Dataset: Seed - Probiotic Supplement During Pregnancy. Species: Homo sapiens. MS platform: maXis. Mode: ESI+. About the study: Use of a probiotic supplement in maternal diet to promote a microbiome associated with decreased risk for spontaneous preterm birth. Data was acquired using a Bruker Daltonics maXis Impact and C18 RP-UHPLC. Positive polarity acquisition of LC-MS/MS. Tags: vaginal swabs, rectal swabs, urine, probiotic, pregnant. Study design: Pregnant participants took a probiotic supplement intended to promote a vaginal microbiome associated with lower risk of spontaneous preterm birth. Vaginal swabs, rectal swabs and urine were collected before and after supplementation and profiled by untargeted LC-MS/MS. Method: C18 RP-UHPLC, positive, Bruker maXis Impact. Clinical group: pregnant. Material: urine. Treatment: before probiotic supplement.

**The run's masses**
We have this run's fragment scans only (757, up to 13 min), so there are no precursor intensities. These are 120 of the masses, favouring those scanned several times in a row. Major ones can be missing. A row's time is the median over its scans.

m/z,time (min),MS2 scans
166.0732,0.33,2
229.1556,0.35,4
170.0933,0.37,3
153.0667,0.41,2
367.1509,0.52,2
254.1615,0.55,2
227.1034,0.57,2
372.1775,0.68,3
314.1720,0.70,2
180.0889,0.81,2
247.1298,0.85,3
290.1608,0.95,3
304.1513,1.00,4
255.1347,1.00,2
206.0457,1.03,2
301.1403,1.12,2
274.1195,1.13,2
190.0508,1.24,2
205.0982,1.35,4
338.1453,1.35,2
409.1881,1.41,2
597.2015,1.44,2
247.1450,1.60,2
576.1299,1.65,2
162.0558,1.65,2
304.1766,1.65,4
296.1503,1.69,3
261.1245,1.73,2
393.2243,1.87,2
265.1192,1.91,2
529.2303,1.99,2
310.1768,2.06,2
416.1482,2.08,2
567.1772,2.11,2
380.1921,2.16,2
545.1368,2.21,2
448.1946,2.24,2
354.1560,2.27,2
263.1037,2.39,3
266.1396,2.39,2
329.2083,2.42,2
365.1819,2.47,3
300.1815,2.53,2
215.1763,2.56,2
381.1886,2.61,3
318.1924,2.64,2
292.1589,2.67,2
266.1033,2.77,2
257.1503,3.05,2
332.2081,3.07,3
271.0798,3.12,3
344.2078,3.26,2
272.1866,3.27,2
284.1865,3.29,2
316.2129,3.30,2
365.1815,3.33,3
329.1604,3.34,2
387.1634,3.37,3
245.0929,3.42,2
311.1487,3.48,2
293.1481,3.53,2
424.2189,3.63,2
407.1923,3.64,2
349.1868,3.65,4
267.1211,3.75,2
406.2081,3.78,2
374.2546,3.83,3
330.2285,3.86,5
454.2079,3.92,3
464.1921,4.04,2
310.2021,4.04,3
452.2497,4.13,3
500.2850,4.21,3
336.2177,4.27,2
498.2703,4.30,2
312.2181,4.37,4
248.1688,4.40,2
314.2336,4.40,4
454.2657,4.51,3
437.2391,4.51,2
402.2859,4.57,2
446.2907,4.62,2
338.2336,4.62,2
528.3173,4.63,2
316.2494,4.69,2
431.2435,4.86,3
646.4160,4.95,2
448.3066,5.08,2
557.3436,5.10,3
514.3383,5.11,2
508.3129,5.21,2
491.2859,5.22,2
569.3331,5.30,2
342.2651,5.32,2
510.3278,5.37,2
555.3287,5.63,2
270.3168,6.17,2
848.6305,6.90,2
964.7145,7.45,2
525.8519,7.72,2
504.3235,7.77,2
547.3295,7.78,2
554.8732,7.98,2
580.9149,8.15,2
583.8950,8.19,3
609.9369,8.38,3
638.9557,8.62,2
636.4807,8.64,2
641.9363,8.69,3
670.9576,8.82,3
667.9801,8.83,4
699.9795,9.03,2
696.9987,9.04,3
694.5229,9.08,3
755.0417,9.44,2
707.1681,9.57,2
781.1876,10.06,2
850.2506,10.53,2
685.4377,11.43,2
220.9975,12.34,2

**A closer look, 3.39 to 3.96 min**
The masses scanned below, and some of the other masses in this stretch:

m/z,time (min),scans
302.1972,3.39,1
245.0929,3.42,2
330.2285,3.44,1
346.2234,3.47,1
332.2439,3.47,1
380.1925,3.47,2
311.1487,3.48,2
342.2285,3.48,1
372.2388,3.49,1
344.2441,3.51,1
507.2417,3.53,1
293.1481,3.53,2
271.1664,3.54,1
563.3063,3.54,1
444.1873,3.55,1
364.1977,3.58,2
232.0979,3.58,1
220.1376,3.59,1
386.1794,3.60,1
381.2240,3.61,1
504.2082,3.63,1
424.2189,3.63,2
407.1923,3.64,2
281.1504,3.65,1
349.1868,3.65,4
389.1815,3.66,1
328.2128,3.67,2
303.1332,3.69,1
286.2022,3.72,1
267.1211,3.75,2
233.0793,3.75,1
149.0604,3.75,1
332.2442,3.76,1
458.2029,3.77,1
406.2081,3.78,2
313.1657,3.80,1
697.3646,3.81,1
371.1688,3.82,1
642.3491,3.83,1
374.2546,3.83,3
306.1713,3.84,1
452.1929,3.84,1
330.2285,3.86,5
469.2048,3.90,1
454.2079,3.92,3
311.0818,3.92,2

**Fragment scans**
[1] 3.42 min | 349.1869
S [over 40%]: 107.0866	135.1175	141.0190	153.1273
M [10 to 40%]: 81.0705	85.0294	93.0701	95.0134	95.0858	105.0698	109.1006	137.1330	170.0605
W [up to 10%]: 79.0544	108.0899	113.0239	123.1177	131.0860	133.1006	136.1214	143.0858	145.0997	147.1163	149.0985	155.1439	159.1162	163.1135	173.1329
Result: Likely formula C16H28O8 ([M+H]+, ion C16H29O8+). Estimated probability 0.82.
Annotated peaks: 79.0544 = C6H7+ | 81.0705 = C6H9+ | 85.0294 = C4H5O2+ | 93.0701 = C7H9+ | 95.0134 = C5H3O2+ | 95.0858 = C7H11+ | 105.0698 = C8H9+ | 107.0866 = C8H11+ | 113.0239 = C5H5O3+ | 123.1177 = C9H15+ | 131.0860 = C10H11+ | 135.1175 = C10H15+ | 137.1330 = C10H17+ | 141.0190 = C6H5O4+ | 143.0858 = C11H11+ | 153.1273 = C10H17O+ | 155.1439 = C10H19O+ | 163.1135 = C11H15O+ | 173.1329 = C13H17+

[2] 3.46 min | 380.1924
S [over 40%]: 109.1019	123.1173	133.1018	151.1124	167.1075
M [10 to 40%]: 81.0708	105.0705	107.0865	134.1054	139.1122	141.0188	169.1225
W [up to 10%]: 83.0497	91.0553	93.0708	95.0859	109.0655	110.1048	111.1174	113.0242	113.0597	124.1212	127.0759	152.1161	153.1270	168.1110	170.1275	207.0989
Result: Likely formula C16H26O9 ([M+NH4]+, ion C16H30NO9+). Estimated probability 0.92.
Annotated peaks: 81.0708 = C6H9+ | 83.0497 = C5H7O+ | 91.0553 = C7H7+ | 93.0708 = C7H9+ | 95.0859 = C7H11+ | 105.0705 = C8H9+ | 107.0865 = C8H11+ | 109.0655 = C7H9O+ | 109.1019 = C8H13+ | 113.0242 = C5H5O3+ | 113.0597 = C6H9O2+ | 123.1173 = C9H15+ | 127.0759 = C7H11O2+ | 133.1018 = C10H13+ | 139.1122 = C9H15O+ | 141.0188 = C6H5O4+ | 151.1124 = C10H15O+ | 167.1075 = C10H15O2+ | 169.1225 = C10H17O2+

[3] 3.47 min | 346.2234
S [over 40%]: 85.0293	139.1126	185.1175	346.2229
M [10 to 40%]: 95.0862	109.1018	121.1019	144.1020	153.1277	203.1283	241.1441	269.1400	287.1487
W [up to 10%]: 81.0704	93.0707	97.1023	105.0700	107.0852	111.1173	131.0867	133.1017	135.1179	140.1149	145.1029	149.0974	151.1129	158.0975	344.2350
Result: [M+H]+ of CAR 10:1;O2, C17H31NO6 (rule-based lipid annotation). Only the carbons, unsaturation and extra oxygens of the chain are known.
Annotated peaks: 81.0704 = C6H9+ | 85.0293 = C4H5O2+ | 93.0707 = C7H9+ | 95.0862 = C7H11+ | 97.1023 = C7H13+ | 105.0700 = C8H9+ | 107.0852 = C8H11+ | 109.1018 = C8H13+ | 111.1173 = C8H15+ | 121.1019 = C9H13+ | 131.0867 = C10H11+ | 133.1017 = C10H13+ | 135.1179 = C10H15+ | 139.1126 = C9H15O+ | 144.1020 = C7H14NO2+ | 149.0974 = C10H13O+ | 151.1129 = C10H15O+ | 153.1277 = C10H17O+ | 158.0975 = C11H12N+ | 185.1175 = C10H17O3+ | 203.1283 = C10H19O4+ | 241.1441 = C13H21O4+ | 269.1400 = C14H21O5+ | 346.2229 = C17H32NO6+ precursor

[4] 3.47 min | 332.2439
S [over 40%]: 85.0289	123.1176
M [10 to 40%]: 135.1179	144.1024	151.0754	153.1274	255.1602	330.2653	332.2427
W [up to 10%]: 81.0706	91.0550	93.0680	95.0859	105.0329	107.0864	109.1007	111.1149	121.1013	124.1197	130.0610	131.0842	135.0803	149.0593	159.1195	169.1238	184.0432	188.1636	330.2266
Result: acylcarnitine; CAR 10:0;O; C17H33NO5; [M+H]+. The places of the oxygens and of any double bond are not determined.
Annotated peaks: 81.0706 = C6H9+ | 85.0289 = C4H5O2+ | 91.0550 = C7H7+ | 95.0859 = C7H11+ | 107.0864 = C8H11+ | 121.1013 = C9H13+ | 123.1176 = C9H15+ | 135.0803 = C9H11O+ | 135.1179 = C10H15+ | 144.1024 = C7H14NO2+ | 151.0754 = C9H11O2+ | 153.1274 = C10H17O+ | 169.1238 = C10H17O2+ | 255.1602 = C14H23O4+ | 332.2427 = C17H34NO5+ precursor

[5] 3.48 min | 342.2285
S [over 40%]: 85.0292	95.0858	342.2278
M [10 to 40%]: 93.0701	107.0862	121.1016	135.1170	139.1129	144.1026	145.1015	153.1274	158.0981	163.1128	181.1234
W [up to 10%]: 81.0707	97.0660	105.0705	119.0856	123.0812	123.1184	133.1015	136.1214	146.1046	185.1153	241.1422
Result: Fragments are those of a acylcarnitine. Mass fits CAR 11:2;O, C18H31NO5, as [M+H]+. Only the carbons, unsaturation and extra oxygens of the chain are known.
Annotated peaks: 81.0707 = C6H9+ | 85.0292 = C4H5O2+ | 93.0701 = C7H9+ | 95.0858 = C7H11+ | 97.0660 = C6H9O+ | 105.0705 = C8H9+ | 107.0862 = C8H11+ | 119.0856 = C9H11+ | 121.1016 = C9H13+ | 123.0812 = C8H11O+ | 135.1170 = C10H15+ | 139.1129 = C9H15O+ | 144.1026 = C7H14NO2+ | 145.1015 = C11H13+ | 153.1274 = C10H17O+ | 158.0981 = C11H12N+ | 163.1128 = C11H15O+ | 181.1234 = C11H17O2+ | 342.2278 = C18H32NO5+ precursor

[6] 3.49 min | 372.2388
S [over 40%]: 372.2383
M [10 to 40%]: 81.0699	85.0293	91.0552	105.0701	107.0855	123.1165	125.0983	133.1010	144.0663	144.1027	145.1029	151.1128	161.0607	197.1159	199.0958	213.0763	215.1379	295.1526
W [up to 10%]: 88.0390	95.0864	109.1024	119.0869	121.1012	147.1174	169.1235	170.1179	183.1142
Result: acylcarnitine; CAR 12:2;O2; C19H33NO6; [M+H]+. Only the carbons, unsaturation and extra oxygens of the chain are known.
Annotated peaks: 81.0699 = C6H9+ | 85.0293 = C4H5O2+ | 88.0390 = C3H6NO2+ | 91.0552 = C7H7+ | 95.0864 = C7H11+ | 105.0701 = C8H9+ | 107.0855 = C8H11+ | 109.1024 = C8H13+ | 119.0869 = C9H11+ | 121.1012 = C9H13+ | 133.1010 = C10H13+ | 144.0663 = C6H10NO3+ | 144.1027 = C7H14NO2+ | 145.1029 = C11H13+ | 147.1174 = C11H15+ | 151.1128 = C10H15O+ | 161.0607 = C10H9O2+ | 169.1235 = C10H17O2+ | 170.1179 = C9H16NO2+ | 213.0763 = C10H13O5+ | 372.2383 = C19H34NO6+ precursor

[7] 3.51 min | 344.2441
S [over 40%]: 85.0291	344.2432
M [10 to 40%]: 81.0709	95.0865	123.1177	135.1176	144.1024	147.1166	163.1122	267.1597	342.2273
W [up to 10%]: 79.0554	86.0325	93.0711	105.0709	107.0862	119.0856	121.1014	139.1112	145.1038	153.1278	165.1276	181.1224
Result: Fragments are those of a acylcarnitine. Mass fits CAR 11:1;O, C18H33NO5, as [M+H]+.
Annotated peaks: 81.0709 = C6H9+ | 85.0291 = C4H5O2+ | 93.0711 = C7H9+ | 95.0865 = C7H11+ | 105.0709 = C8H9+ | 107.0862 = C8H11+ | 119.0856 = C9H11+ | 121.1014 = C9H13+ | 123.1177 = C9H15+ | 135.1176 = C10H15+ | 144.1024 = C7H14NO2+ | 147.1166 = C11H15+ | 153.1278 = C10H17O+ | 163.1122 = C11H15O+ | 165.1276 = C11H17O+ | 181.1224 = C11H17O2+ | 267.1597 = C15H23O4+ | 344.2432 = C18H34NO5+ precursor

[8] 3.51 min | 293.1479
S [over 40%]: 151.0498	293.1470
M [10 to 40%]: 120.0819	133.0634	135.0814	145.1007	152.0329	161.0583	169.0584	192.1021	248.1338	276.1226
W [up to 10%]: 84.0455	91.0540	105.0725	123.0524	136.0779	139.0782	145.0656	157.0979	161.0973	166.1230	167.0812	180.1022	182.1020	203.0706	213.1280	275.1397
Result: Ion formula probably C13H22N2NaO4+. Estimated probability 0.55.
Annotated peaks: 84.0455 = C4H6NO+ | 91.0540 = C7H7+ | 120.0819 = C8H10N+ | 133.0634 = C7H10NaO+ | 135.0814 = C9H11O+ | 145.0656 = C10H9O+ | 152.0329 = C5H7NNaO3+ | 157.0979 = C7H13N2O2+ | 161.0583 = C8H10NaO2+ | 161.0973 = C11H13O+ | 166.1230 = C10H16NO+ | 169.0584 = C5H10N2NaO3+ | 180.1022 = C10H14NO2+ | 192.1021 = C11H14NO2+ | 276.1226 = C13H19NNaO4+ loss of NH3 | 293.1470 = C13H22N2NaO4+ precursor

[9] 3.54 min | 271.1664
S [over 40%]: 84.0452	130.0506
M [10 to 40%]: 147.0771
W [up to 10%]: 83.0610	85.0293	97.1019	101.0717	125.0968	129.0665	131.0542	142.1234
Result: Likely formula C13H22N2O4 ([M+H]+, ion C13H23N2O4+). Estimated probability 0.94. Likely class: Carboxylic acids and derivatives.
Annotated peaks: 83.0610 = C4H7N2+ | 84.0452 = C4H6NO+ | 85.0293 = C4H5O2+ | 97.1019 = C7H13+ | 101.0717 = C4H9N2O+ | 125.0968 = C8H13O+ | 129.0665 = C5H9N2O2+ | 130.0506 = C5H8NO3+ | 147.0771 = C5H11N2O3+

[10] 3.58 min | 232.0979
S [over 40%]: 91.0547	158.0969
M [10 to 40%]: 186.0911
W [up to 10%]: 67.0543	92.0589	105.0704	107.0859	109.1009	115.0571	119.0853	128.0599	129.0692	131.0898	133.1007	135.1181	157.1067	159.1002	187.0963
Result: Ion formula probably C13H14NO3+. This spectrum alone may not be enough to confirm it. Estimated probability 0.70.
Candidates for C13H13NO3 [M+H]+, with the chance of each: O=C(O)C(Cc1ccccc1)N1CC=CC1=O (in silico): 0.06 | O=C(O)C1CCC(=O)N1C=Cc1ccccc1 (in silico): 0.03 | 1-benzyl-3-oxa-8-azabicyclo[3.2.1]octane-2,4-dione, O=C1OC(=O)C2(Cc3ccccc3)CCC1N2: 0.03 | something else: 0.88
Annotated peaks: 91.0547 = C7H7+ | 105.0704 = C8H9+ | 107.0859 = C8H11+ | 119.0853 = C9H11+ | 158.0969 = C11H12N+ loss of C2H2O3

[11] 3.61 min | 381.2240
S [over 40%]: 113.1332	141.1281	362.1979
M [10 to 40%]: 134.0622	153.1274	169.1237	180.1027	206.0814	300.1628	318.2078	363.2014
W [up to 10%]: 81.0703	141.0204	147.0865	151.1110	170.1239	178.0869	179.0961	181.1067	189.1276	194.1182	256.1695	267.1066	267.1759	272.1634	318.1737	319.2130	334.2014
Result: Ion formula probably C16H33N2O8+. This ion alone may not settle the call. Estimated probability 0.83.
Annotated peaks: 81.0703 = C6H9+ | 113.1332 = C8H17+ | 141.1281 = C9H17O+ | 153.1274 = C10H17O+ | 169.1237 = C10H17O2+ | 178.0869 = C10H12NO2+ | 180.1027 = C10H14NO2+ | 189.1276 = C13H17O+ | 194.1182 = C11H16NO2+ | 206.0814 = C11H12NO3+

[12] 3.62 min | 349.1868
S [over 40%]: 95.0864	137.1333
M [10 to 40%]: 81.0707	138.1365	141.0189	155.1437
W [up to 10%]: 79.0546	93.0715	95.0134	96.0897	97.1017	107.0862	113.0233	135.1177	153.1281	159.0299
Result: Likely formula C16H28O8 ([M+H]+, ion C16H29O8+). Estimated probability 0.86.
Annotated peaks: 81.0707 = C6H9+ | 95.0134 = C5H3O2+ | 95.0864 = C7H11+ | 97.1017 = C7H13+ | 107.0862 = C8H11+ | 113.0233 = C5H5O3+ | 135.1177 = C10H15+ | 137.1333 = C10H17+ | 141.0189 = C6H5O4+ | 153.1281 = C10H17O+ | 155.1437 = C10H19O+ | 159.0299 = C6H7O5+

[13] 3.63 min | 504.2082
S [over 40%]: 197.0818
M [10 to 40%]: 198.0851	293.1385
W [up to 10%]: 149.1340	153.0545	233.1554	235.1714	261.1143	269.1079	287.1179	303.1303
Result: Likely formula C22H30O12 ([M+NH4]+, ion C22H34NO12+). Estimated probability 0.96.
Annotated peaks: 153.0545 = C8H9O3+ | 197.0818 = C10H13O4+ | 233.1554 = C15H21O2+ | 235.1714 = C15H23O2+ | 261.1143 = C15H17O4+ | 293.1385 = C16H21O5+ | 303.1303 = C10H23O10+

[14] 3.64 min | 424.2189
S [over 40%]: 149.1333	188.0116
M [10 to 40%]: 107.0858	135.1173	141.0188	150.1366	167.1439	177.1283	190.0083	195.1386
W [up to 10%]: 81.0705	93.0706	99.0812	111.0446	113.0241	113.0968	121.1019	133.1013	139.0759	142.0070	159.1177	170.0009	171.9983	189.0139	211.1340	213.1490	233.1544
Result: Likely formula C18H30O10 ([M+NH4]+, ion C18H34NO10+). Estimated probability 0.95.
Annotated peaks: 93.0706 = C7H9+ | 99.0812 = C6H11O+ | 107.0858 = C8H11+ | 111.0446 = C6H7O2+ | 113.0241 = C5H5O3+ | 113.0968 = C7H13O+ | 121.1019 = C9H13+ | 135.1173 = C10H15+ | 141.0188 = C6H5O4+ | 149.1333 = C11H17+ | 159.1177 = C12H15+ | 167.1439 = C11H19O+ | 177.1283 = C12H17O+ | 195.1386 = C12H19O2+ | 213.1490 = C12H21O3+ | 233.1544 = C15H21O2+

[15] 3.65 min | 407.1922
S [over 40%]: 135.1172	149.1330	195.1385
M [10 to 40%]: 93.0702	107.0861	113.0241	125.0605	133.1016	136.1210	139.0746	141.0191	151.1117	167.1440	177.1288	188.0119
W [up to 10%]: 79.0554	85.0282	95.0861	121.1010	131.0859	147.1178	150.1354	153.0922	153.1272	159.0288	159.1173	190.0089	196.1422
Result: Comes out with scan 14, and the two masses fit one molecule, C18H30O10, as [M+NH4]+ there and [M+H]+ here. So this ion is probably C18H31O10+.
Annotated peaks: 79.0554 = C6H7+ | 85.0282 = C4H5O2+ | 93.0702 = C7H9+ | 95.0861 = C7H11+ | 107.0861 = C8H11+ | 113.0241 = C5H5O3+ | 121.1010 = C9H13+ | 125.0605 = C7H9O2+ | 131.0859 = C10H11+ | 133.1016 = C10H13+ | 135.1172 = C10H15+ | 141.0191 = C6H5O4+ | 147.1178 = C11H15+ | 149.1330 = C11H17+ | 151.1117 = C10H15O+ | 153.0922 = C9H13O2+ | 153.1272 = C10H17O+ | 159.0288 = C6H7O5+ | 159.1173 = C12H15+ | 167.1440 = C11H19O+ | 177.1288 = C12H17O+ | 195.1385 = C12H19O2+

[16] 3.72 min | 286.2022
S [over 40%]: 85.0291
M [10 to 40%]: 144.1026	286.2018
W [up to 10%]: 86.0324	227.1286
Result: Ion formula C15H28NO4+; adduct and structure open. Estimated probability 1.00. Likely class: Fatty Acyls.
Annotated peaks: 85.0291 = C4H5O2+ | 144.1026 = C7H14NO2+ | 227.1286 = C12H19O4+ loss of C3H9N | 286.2018 = C15H28NO4+ precursor

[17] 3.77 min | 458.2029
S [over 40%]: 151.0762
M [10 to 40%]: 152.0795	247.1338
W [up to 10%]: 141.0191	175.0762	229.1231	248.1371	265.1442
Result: Likely formula C21H28O10 ([M+NH4]+, ion C21H32NO10+). Estimated probability 1.00.
Candidates for C21H28O10 [M+NH4]+, with the chance of each: gamma-CEHC glucuronide, Cc1c(OC2OC(C(=O)O)C(O)C(O)C2O)cc2c(c1C)OC(C)(CCC(=O)O)CC2: 0.45 | something else: 0.55
Annotated peaks: 141.0191 = C6H5O4+ | 151.0762 = C9H11O2+ | 247.1338 = C15H19O3+ | 265.1442 = C15H21O4+

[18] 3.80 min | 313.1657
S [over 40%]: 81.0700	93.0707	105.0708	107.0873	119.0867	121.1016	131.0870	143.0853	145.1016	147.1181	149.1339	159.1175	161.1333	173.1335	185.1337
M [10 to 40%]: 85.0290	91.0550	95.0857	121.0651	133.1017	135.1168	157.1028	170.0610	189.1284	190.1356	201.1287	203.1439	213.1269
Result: Likely formula C16H24O6 ([M+H]+, ion C16H25O6+). Estimated probability 0.73.
Annotated peaks: 81.0700 = C6H9+ | 85.0290 = C4H5O2+ | 91.0550 = C7H7+ | 93.0707 = C7H9+ | 95.0857 = C7H11+ | 105.0708 = C8H9+ | 119.0867 = C9H11+ | 121.0651 = C8H9O+ | 121.1016 = C9H13+ | 131.0870 = C10H11+ | 133.1017 = C10H13+ | 135.1168 = C10H15+ | 145.1016 = C11H13+ | 147.1181 = C11H15+ | 149.1339 = C11H17+ | 157.1028 = C12H13+ | 159.1175 = C12H15+ | 161.1333 = C12H17+ | 173.1335 = C13H17+ | 185.1337 = C14H17+ | 189.1284 = C13H17O+ | 190.1356 = C13H18O+• | 201.1287 = C14H17O+ | 203.1439 = C14H19O+

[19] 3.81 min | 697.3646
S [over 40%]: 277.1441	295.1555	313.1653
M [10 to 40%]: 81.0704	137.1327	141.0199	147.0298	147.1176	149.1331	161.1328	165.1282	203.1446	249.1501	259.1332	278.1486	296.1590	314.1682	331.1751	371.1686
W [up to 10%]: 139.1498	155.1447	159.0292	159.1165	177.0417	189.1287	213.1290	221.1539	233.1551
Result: Ion formula probably C32H57O16+. Estimated probability 0.53.
Annotated peaks: 81.0704 = C6H9+ | 137.1327 = C10H17+ | 139.1498 = C10H19+ | 141.0199 = C6H5O4+ | 147.0298 = C5H7O5+ | 147.1176 = C11H15+ | 149.1331 = C11H17+ | 155.1447 = C10H19O+ | 159.0292 = C6H7O5+ | 161.1328 = C12H17+ | 165.1282 = C11H17O+ | 189.1287 = C13H17O+ | 203.1446 = C14H19O+ | 213.1290 = C15H17O+ | 221.1539 = C14H21O2+ | 233.1551 = C15H21O2+ | 249.1501 = C15H21O3+ | 259.1332 = C16H19O3+ | 277.1441 = C16H21O4+ | 295.1555 = C16H23O5+ | 313.1653 = C16H25O6+ | 331.1751 = C16H27O7+

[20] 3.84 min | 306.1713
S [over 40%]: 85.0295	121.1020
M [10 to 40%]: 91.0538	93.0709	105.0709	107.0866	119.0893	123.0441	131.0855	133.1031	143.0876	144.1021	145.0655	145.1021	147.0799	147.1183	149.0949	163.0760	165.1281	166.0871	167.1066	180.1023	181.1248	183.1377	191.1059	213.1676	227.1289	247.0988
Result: Precursor loses C3H9N to 247.0988. Tentative formulas, best first: C17H24NO4+ 0.66. If C17H24NO4+: assigned ions: 247.0988 C14H15O4+, 227.1289 C12H19O4+, 180.1023 C10H14NO2+, 167.1066 C10H15O2+, 166.0871 C9H12NO2+, 165.1281 C11H17O+, 163.0760 C10H11O2+, 147.1183 C11H15+, 145.1021 C11H13+, 145.0655 C10H9O+, 144.1021 C7H14NO2+, 131.0855 C10H11+, 123.0441 C7H7O2+, 121.1020 C9H13+, 107.0866 C8H11+, 105.0709 C8H9+, 93.0709 C7H9+, 91.0538 C7H7+, 85.0295 C4H5O2+. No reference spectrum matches.

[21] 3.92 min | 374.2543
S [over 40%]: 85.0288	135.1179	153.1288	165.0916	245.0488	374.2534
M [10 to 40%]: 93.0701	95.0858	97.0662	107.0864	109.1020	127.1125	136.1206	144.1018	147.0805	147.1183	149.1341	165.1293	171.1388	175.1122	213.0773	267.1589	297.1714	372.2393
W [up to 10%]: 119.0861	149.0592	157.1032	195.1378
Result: CAR 12:1;O2, C19H35NO6, [M+H]+; acylcarnitine by its class-specific fragments. The places of the oxygens and of any double bond are not determined.
Annotated peaks: 85.0288 = C4H5O2+ | 93.0701 = C7H9+ | 95.0858 = C7H11+ | 97.0662 = C6H9O+ | 107.0864 = C8H11+ | 109.1020 = C8H13+ | 119.0861 = C9H11+ | 127.1125 = C8H15O+ | 135.1179 = C10H15+ | 144.1018 = C7H14NO2+ | 147.0805 = C10H11O+ | 147.1183 = C11H15+ | 149.1341 = C11H17+ | 153.1288 = C10H17O+ | 165.0916 = C10H13O2+ | 165.1293 = C11H17O+ | 171.1388 = C10H19O2+ | 175.1122 = C12H15O+ | 297.1714 = C16H25O5+ | 374.2534 = C19H36NO6+ precursor

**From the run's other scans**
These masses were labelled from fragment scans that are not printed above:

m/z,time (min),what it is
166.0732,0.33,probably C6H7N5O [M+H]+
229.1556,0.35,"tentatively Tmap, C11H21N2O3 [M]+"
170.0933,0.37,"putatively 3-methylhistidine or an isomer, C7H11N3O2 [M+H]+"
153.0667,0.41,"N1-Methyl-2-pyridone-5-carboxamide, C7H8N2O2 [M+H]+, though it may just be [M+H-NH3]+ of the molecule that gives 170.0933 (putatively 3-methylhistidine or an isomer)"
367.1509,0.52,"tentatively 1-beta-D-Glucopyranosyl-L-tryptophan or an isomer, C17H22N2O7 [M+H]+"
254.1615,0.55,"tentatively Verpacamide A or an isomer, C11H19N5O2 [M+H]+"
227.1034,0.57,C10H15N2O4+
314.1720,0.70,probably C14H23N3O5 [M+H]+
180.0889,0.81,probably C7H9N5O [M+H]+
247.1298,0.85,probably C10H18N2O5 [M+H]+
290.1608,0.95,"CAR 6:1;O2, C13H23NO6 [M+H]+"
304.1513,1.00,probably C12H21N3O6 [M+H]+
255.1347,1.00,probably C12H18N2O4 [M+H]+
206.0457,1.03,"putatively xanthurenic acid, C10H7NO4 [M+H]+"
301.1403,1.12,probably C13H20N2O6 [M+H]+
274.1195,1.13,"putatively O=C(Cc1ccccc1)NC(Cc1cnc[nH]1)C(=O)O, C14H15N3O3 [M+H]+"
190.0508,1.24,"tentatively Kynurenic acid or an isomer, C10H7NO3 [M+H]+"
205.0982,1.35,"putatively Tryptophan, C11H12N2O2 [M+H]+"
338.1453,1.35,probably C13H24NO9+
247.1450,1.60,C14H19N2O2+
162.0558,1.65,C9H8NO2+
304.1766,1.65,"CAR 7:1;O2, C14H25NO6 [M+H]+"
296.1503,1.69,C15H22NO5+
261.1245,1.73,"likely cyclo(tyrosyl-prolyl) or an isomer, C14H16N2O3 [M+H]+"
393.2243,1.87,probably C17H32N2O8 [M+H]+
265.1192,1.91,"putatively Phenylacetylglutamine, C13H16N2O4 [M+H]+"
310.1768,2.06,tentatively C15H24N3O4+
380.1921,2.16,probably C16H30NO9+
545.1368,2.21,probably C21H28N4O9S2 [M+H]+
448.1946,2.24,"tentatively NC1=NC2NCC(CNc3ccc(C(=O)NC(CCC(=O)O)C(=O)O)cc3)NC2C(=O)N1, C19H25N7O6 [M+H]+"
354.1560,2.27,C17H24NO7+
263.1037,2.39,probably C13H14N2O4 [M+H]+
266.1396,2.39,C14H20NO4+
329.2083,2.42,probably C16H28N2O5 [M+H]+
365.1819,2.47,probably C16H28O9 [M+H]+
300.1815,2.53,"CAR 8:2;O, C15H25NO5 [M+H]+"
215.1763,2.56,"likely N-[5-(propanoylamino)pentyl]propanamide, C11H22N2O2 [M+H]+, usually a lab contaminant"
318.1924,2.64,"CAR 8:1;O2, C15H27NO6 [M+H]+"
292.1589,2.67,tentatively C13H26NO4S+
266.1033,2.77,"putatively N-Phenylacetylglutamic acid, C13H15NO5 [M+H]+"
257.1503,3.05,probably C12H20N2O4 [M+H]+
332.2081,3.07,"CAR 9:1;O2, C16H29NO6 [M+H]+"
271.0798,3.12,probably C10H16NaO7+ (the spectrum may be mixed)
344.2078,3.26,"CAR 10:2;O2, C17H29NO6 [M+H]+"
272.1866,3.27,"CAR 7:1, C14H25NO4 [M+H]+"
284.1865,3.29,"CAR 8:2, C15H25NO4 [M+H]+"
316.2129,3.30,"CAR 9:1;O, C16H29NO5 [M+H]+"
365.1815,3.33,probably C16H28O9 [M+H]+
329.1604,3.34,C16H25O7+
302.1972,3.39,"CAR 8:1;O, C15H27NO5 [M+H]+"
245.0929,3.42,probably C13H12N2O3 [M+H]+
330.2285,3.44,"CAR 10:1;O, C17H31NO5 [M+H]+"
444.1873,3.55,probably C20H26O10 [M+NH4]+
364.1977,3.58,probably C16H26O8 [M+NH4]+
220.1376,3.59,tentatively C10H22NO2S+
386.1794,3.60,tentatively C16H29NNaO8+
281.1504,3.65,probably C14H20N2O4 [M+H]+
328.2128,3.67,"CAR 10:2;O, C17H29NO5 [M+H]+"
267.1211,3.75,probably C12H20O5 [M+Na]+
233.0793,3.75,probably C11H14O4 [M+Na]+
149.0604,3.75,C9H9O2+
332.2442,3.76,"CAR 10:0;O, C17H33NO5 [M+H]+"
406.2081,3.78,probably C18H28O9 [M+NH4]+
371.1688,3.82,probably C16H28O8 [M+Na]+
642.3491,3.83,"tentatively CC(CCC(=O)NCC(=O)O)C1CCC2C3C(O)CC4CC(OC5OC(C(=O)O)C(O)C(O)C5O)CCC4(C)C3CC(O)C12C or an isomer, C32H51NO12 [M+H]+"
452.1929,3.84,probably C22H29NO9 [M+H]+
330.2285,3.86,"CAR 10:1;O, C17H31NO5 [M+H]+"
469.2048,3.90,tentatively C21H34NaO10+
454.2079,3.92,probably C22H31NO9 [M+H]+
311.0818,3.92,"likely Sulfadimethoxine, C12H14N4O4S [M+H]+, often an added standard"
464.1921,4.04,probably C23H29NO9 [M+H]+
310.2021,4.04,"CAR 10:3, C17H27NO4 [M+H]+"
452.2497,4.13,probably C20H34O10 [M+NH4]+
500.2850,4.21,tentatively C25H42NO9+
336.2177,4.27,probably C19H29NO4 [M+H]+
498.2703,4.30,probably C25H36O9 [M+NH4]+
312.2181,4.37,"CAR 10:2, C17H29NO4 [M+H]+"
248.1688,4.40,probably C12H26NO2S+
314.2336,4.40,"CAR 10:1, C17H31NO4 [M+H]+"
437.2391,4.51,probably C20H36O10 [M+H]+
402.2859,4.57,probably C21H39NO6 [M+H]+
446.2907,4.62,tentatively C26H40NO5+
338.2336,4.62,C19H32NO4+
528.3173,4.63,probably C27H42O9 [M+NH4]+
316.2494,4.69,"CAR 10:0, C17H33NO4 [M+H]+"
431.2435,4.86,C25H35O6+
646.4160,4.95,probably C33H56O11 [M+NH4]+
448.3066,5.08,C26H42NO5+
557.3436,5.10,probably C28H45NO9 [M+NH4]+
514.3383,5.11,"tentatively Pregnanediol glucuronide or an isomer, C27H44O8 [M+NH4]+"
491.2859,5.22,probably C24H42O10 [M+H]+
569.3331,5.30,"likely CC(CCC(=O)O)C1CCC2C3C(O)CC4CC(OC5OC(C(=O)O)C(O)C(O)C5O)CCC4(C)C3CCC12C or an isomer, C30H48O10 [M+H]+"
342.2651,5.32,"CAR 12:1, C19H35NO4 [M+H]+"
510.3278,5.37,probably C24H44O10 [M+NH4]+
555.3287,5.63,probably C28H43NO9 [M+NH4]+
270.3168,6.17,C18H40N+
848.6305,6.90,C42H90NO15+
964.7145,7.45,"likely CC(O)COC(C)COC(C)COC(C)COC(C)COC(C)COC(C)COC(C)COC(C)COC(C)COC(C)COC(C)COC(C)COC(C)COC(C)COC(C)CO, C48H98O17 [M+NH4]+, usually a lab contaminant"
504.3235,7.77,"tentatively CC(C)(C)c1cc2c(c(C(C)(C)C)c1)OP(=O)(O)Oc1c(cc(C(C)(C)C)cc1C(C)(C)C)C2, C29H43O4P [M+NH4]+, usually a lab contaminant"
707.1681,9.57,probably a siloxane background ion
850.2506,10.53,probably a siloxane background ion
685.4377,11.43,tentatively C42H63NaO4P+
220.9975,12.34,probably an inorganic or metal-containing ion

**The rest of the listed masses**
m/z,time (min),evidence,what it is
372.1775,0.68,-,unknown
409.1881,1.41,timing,probably [2M+H]+ of the molecule that gives 205.0982 (putatively Tryptophan)
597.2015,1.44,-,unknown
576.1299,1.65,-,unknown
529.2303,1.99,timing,probably [2M+H]+ of the molecule that gives 265.1192 (putatively Phenylacetylglutamine)
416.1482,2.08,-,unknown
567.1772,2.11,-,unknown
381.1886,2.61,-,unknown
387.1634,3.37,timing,probably [M+Na]+ of the molecule that gives 365.1815 (C16H28O9)
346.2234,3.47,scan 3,"CAR 10:1;O2, C17H31NO6 [M+H]+"
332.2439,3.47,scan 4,"CAR 10:0;O, C17H33NO5 [M+H]+"
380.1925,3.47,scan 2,probably C16H26O9 [M+NH4]+
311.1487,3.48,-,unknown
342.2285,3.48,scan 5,"CAR 11:2;O, C18H31NO5 [M+H]+"
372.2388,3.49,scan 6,"CAR 12:2;O2, C19H33NO6 [M+H]+"
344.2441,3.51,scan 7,"CAR 11:1;O, C18H33NO5 [M+H]+"
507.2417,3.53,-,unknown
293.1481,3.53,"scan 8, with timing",probably [M+Na]+ of the molecule that gives 271.1664 (C13H22N2O4)
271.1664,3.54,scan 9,probably C13H22N2O4 [M+H]+
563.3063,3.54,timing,probably [2M+Na]+ of the molecule that gives 271.1664 (C13H22N2O4)
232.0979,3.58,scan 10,tentatively C13H14NO3+
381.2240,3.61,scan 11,tentatively C16H33N2O8+
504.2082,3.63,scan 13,probably C22H30O12 [M+NH4]+
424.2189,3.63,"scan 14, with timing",probably [M+NH4]+ of the molecule that gives 407.1923 (C18H30O10)
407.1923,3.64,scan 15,probably C18H30O10 [M+H]+
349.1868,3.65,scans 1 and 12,probably C16H28O8 [M+H]+
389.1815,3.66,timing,probably [M+H-H2O]+ of the molecule that gives 407.1923 (C18H30O10)
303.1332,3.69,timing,probably [M+Na]+ of the molecule that gives 281.1504 (C14H20N2O4)
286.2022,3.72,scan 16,C15H28NO4+
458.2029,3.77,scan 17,probably C21H28O10 [M+NH4]+
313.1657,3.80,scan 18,probably C16H24O6 [M+H]+
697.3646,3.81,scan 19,tentatively C32H57O16+
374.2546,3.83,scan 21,"CAR 12:1;O2, C19H35NO6 [M+H]+"
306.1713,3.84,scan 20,unknown
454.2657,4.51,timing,probably [M+NH4]+ of the molecule that gives 437.2391 (C20H36O10)
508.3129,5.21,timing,probably [M+NH4]+ of the molecule that gives 491.2859 (C24H42O10)
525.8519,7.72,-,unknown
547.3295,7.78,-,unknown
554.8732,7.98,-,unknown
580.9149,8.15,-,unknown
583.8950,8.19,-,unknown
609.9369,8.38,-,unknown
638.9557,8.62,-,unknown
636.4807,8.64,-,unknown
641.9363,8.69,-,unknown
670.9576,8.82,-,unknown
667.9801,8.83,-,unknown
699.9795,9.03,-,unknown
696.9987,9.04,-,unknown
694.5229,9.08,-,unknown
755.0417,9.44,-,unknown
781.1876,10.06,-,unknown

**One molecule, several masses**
- At 1.35 min, 2 masses probably come from one molecule, putatively Tryptophan (C11H12N2O2): 205.0982 [M+H]+ and 409.1881 [2M+H]+.
- At 1.91 min, 2 masses probably come from one molecule, putatively Phenylacetylglutamine (C13H16N2O4): 265.1192 [M+H]+ and 529.2303 [2M+H]+.
- At 3.33 min, 2 masses probably come from one molecule, C16H28O9: 365.1815 [M+H]+ and 387.1634 [M+Na]+.
- At 3.54 min, 3 masses probably come from one molecule, C13H22N2O4: 271.1664 [M+H]+, 293.1481 [M+Na]+ and 563.3063 [2M+Na]+.
- At 3.64 min, 3 masses probably come from one molecule, C18H30O10: 407.1923 [M+H]+, 424.2189 [M+NH4]+ and 389.1815 [M+H-H2O]+.
- At 3.65 min, 2 masses probably come from one molecule, C14H20N2O4: 281.1504 [M+H]+ and 303.1332 [M+Na]+.
- At 4.51 min, 2 masses probably come from one molecule, C20H36O10: 437.2391 [M+H]+ and 454.2657 [M+NH4]+.
- At 5.22 min, 2 masses probably come from one molecule, C24H42O10: 491.2859 [M+H]+ and 508.3129 [M+NH4]+.